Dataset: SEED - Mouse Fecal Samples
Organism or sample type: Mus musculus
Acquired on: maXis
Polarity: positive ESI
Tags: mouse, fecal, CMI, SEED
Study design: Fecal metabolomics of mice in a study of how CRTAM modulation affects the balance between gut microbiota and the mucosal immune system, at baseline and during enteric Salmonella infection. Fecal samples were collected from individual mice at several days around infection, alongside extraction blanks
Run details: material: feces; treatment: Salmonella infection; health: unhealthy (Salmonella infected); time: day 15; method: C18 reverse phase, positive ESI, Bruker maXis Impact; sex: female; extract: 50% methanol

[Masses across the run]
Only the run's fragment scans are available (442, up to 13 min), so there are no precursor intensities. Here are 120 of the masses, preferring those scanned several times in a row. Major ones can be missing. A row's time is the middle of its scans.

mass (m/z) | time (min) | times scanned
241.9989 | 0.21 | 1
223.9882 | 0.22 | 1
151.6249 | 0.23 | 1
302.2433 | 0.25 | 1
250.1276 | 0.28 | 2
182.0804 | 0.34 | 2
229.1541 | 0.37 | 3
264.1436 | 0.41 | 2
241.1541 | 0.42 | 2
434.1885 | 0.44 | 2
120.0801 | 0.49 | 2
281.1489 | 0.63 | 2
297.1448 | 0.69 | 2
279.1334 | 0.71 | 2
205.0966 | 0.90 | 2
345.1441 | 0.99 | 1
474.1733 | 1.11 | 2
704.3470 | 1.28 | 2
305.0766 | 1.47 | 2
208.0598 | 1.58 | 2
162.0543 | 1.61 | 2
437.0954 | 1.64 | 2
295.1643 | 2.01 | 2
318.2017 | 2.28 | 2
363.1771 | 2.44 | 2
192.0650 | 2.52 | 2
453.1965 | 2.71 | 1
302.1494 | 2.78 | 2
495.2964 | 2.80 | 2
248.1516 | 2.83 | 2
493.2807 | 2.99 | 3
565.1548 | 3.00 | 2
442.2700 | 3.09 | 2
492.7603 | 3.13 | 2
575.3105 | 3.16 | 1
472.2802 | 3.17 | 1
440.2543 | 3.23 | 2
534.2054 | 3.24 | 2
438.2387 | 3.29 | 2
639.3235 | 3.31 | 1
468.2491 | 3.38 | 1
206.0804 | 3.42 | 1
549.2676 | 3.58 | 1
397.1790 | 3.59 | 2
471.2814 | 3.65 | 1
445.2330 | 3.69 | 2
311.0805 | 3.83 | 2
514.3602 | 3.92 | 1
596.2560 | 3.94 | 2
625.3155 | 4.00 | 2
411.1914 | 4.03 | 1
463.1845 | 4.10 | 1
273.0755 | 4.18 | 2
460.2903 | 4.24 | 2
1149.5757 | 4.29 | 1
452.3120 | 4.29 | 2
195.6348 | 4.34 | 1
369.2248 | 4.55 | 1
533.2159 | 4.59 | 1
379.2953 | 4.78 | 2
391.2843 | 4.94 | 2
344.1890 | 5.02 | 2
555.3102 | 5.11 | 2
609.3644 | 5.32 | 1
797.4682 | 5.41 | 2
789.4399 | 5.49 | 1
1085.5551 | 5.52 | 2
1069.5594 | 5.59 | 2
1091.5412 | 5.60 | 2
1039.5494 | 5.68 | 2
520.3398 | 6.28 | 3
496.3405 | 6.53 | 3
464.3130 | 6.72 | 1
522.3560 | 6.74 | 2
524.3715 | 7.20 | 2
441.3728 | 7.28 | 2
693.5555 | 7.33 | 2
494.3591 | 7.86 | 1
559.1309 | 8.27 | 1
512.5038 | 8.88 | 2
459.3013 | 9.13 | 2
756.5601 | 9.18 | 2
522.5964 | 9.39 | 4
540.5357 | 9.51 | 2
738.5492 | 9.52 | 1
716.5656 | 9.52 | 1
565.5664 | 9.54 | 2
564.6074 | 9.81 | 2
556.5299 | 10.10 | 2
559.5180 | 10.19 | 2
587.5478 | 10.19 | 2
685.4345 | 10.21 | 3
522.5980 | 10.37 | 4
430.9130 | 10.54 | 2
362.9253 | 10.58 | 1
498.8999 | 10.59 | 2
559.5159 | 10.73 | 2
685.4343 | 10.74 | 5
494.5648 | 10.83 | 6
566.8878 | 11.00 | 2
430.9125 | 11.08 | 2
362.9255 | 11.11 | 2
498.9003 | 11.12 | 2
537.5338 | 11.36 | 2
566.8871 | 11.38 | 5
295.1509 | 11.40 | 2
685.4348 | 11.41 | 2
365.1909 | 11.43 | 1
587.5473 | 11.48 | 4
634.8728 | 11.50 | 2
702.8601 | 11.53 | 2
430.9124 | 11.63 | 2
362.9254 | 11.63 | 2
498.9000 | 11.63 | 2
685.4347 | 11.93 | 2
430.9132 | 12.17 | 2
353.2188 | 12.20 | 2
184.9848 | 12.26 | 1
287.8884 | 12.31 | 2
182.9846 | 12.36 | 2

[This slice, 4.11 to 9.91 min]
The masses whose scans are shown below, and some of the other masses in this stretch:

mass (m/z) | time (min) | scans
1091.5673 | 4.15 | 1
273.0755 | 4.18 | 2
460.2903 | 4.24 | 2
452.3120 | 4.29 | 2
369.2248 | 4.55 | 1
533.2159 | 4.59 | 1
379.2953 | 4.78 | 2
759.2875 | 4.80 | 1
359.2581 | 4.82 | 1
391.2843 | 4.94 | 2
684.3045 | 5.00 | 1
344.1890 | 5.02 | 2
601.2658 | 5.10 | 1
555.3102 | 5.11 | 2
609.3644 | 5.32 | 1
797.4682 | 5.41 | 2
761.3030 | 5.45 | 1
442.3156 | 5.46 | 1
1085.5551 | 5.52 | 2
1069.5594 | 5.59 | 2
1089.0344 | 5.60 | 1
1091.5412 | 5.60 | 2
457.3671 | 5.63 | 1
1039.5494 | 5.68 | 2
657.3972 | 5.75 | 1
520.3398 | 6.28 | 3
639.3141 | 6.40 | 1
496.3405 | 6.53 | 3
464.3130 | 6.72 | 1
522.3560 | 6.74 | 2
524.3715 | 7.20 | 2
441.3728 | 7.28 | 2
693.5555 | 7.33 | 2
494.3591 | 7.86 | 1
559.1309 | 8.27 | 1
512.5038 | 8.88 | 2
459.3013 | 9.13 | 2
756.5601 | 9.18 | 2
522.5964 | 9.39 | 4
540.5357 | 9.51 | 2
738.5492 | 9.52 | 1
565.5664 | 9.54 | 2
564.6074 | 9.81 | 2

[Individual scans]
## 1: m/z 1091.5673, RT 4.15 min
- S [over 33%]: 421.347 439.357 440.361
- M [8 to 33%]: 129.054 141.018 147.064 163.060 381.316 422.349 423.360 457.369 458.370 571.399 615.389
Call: C53H87O23+; most likely C53H86O23 as [M+H]+. No structure assigned. (p = 0.98).
Peak formulas, by exact mass:
  439.357: C30H47O2+
  423.360: C30H47O+
  421.347: C30H45O+
  381.316: C27H41O+
  163.060: C6H11O5+
  147.064: C6H11O4+
  141.018: C6H5O4+
  129.054: C6H9O3+
Structure candidates for C53H86O23 [M+H]+, most likely first:
  Kudzusaponin SA3, CC1OC(OC2C(OC3C(OC4CCC5(C)C(CCC6(C)C5CC=C5C7CC(C)(C)C(O)C(OC8OCC(O)C(O)C8O)C7(C)CCC56C)C4(C)CO)OC(C(=O)O)C(O)C3O)OC(CO)C(O)C2O)C(O)C(O)C1O 0.16
  none of these 0.84

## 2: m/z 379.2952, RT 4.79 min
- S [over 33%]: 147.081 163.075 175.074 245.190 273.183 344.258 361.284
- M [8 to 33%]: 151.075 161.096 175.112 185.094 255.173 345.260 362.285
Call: Best ion formula, uncertain: C22H39N2O3+. (p = 0.54).
Peak formulas, by exact mass:
  361.284: C22H37N2O2+ loss of H2O
  344.258: C22H34NO2+ loss of H2O + NH3
  245.190: C17H25O+
  185.094: C13H13O+
  175.112: C12H15O+
  175.074: C11H11O2+
  163.075: C10H11O2+
  161.096: C11H13O+
  151.075: C9H11O2+
  147.081: C10H11O+

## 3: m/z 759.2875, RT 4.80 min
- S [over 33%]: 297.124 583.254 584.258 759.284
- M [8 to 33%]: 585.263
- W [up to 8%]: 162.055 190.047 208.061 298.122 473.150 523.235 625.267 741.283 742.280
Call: C39H43N4O12+; most likely C39H42N4O12 as [M+H]+. No structure assigned. (p = 0.94). Class: Tetrapyrroles and derivatives.
Peak formulas, by exact mass:
  759.284: C39H43N4O12+ (precursor)
  583.254: C33H35N4O6+
  297.124: C17H17N2O3+
  162.055: C9H8NO2+

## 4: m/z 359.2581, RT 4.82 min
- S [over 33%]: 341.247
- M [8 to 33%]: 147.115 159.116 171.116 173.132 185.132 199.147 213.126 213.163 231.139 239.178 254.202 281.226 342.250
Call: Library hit: CC(CC(=O)O)C1CCC2C3C(O)CC4CC(O)CCC4(C)C3CC(O)C12C; C23H38O5; [M+H-2H2O]+.
Peak formulas, by exact mass:
  341.247: C23H33O2+ loss of H2O
  281.226: C21H29+ loss of C2H6O3
  254.202: C19H26+•
  239.178: C18H23+
  213.163: C16H21+
  213.126: C15H17O+
  199.147: C15H19+
  185.132: C14H17+
  173.132: C13H17+
  171.116: C13H15+
  159.116: C12H15+
  147.115: C11H15+

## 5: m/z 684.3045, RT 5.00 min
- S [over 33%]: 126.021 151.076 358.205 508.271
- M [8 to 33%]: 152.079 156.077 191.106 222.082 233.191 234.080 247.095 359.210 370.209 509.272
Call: Best ion formula, uncertain: C33H50NO12S+. (p = 0.58).
Peak formulas, by exact mass:
  508.271: C27H42NO6S+
  247.095: C14H15O4+
  233.191: C13H29OS+
  191.106: C12H15O2+
  151.076: C9H11O2+
  126.021: C2H8NO3S+
Structure candidates for C33H49NO12S [M+H]+, most likely first:
  CC(=CCCC1(C)CCc2cc(OC3OC(C(=O)O)C(O)C(O)C3O)c(C)c(C)c2O1)CCC=C(C)CCC(=O)NCCS(=O)(=O)O (in silico) 0.14
  none of these 0.86

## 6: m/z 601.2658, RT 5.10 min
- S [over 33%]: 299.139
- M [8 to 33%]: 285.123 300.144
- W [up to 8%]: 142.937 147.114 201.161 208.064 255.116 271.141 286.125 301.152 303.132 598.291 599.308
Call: C33H37N4O7+; most likely C33H36N4O7 as [M+H]+. No structure assigned. (p = 0.93).
Peak formulas, by exact mass:
  303.132: C16H19N2O4+
  301.152: C17H21N2O3+
  299.139: C17H19N2O3+
  285.123: C16H17N2O3+

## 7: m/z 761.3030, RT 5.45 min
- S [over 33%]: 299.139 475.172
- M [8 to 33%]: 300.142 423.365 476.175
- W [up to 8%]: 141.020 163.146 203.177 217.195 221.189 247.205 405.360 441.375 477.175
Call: Best ion formula, uncertain: C39H45N4O12+. (p = 0.69).
Peak formulas, by exact mass:
  299.139: C17H19N2O3+

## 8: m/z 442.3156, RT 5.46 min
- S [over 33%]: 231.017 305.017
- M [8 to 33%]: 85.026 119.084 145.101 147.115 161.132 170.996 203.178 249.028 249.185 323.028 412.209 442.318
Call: By mass alone: 161.132 C12H17+, 145.101 C11H13+.

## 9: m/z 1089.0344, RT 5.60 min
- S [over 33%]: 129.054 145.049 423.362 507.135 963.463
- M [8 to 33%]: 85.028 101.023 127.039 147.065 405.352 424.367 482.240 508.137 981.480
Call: By mass alone: 127.039 C6H7O3+, 101.023 C4H5O3+, 85.028 C4H5O2+.

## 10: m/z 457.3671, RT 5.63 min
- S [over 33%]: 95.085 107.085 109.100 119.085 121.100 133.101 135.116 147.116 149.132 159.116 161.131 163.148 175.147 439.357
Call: C30H49O3+; most likely C30H48O3 as [M+H]+. No structure assigned. (p = 0.76).
Peak formulas, by exact mass:
  439.357: C30H47O2+ loss of H2O
  175.147: C13H19+
  163.148: C12H19+
  161.131: C12H17+
  159.116: C12H15+
  149.132: C11H17+
  147.116: C11H15+
  135.116: C10H15+
  133.101: C10H13+
  121.100: C9H13+
  119.085: C9H11+
  109.100: C8H13+
  107.085: C8H11+
  95.085: C7H11+

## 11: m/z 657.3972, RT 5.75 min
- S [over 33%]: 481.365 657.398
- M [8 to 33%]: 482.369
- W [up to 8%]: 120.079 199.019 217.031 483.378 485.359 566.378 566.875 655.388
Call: C36H58NaO9+; most likely C36H58O9 as [M+Na]+. No structure assigned. (p = 0.97).
Peak formulas, by exact mass:
  657.398: C36H58NaO9+ (precursor)
  217.031: C6H10NaO7+
  199.019: C6H8NaO6+

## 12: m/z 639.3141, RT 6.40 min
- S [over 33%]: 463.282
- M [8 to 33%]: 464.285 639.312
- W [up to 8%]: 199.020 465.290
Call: C34H48NaO10+; most likely C34H48O10 as [M+Na]+. No structure assigned. (p = 0.99)

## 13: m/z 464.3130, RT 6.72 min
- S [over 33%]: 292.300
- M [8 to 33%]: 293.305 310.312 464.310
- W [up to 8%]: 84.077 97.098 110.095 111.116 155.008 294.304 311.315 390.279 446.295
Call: LPE O-18:2, C23H46NO6P, [M+H]+ (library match). The chain is known only by its carbons and double bonds.
Peak formulas, by exact mass:
  464.310: C23H47NO6P+ (precursor)
  292.300: C20H38N+

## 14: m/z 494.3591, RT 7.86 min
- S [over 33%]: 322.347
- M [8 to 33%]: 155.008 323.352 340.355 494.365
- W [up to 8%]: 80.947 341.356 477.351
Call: [M+H]+ of LPE O-20:1, C25H52NO6P; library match, given at the level the spectrum supports.
Peak formulas, by exact mass:
  340.355: C22H46NO+
  322.347: C22H44N+

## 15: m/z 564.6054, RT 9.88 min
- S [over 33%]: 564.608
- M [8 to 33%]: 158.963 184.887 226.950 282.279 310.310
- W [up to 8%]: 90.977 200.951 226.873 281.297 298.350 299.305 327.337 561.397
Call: Best ion formula, uncertain: C38H78NO+.

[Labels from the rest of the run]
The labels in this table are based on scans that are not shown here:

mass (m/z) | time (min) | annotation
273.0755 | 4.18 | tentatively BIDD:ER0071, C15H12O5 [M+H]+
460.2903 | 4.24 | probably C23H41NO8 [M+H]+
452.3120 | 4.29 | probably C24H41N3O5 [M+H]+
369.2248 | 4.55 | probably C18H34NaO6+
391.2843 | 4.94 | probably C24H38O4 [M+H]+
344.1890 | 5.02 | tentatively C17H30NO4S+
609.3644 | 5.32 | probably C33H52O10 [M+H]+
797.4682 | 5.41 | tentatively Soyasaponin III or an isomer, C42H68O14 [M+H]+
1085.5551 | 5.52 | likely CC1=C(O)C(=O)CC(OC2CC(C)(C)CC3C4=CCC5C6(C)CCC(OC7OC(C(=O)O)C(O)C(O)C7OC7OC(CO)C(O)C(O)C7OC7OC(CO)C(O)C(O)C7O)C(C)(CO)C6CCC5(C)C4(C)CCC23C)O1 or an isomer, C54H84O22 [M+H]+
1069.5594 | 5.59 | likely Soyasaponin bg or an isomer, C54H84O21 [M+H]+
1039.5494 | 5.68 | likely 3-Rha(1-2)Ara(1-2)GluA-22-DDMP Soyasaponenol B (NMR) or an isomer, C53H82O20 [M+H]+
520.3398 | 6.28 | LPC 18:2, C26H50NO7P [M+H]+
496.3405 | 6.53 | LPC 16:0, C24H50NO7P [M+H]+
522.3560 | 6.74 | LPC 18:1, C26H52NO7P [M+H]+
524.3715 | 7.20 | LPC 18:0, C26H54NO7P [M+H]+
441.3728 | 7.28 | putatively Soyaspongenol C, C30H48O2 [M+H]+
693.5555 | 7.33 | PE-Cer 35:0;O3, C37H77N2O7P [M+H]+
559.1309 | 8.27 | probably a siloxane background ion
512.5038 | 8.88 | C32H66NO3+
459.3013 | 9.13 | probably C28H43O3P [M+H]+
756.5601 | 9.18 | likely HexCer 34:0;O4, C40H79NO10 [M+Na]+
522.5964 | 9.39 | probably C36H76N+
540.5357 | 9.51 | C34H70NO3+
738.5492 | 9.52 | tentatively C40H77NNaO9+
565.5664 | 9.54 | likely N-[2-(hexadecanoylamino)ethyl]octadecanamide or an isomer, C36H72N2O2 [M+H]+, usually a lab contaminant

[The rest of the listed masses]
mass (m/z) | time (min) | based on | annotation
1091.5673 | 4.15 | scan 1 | probably C53H86O23 [M+H]+
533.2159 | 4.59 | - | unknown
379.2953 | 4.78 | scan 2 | tentatively C22H39N2O3+
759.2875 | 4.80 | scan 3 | probably C39H42N4O12 [M+H]+
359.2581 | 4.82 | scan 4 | putatively CC(CC(=O)O)C1CCC2C3C(O)CC4CC(O)CCC4(C)C3CC(O)C12C, C23H38O5 [M+H-2H2O]+
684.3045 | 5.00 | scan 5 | tentatively C33H50NO12S+
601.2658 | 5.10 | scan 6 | probably C33H36N4O7 [M+H]+
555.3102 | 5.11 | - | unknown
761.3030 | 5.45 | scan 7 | tentatively C39H45N4O12+
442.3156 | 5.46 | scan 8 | unknown
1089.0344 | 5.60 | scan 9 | unknown
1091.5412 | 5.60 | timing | probably [M+Na]+ of the molecule that gives 1069.5594 (likely Soyasaponin bg or an isomer)
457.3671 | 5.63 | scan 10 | probably C30H48O3 [M+H]+
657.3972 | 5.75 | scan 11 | probably C36H58O9 [M+Na]+
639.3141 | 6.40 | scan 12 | probably C34H48O10 [M+Na]+
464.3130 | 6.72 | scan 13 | putatively LPE O-18:2, C23H46NO6P [M+H]+
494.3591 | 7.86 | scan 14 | putatively LPE O-20:1, C25H52NO6P [M+H]+
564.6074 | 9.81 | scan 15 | tentatively C38H78NO+

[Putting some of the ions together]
- At 5.59 min, 2 masses probably come from one molecule, likely Soyasaponin bg or an isomer (C54H84O21): 1069.5594 [M+H]+ and 1091.5412 [M+Na]+.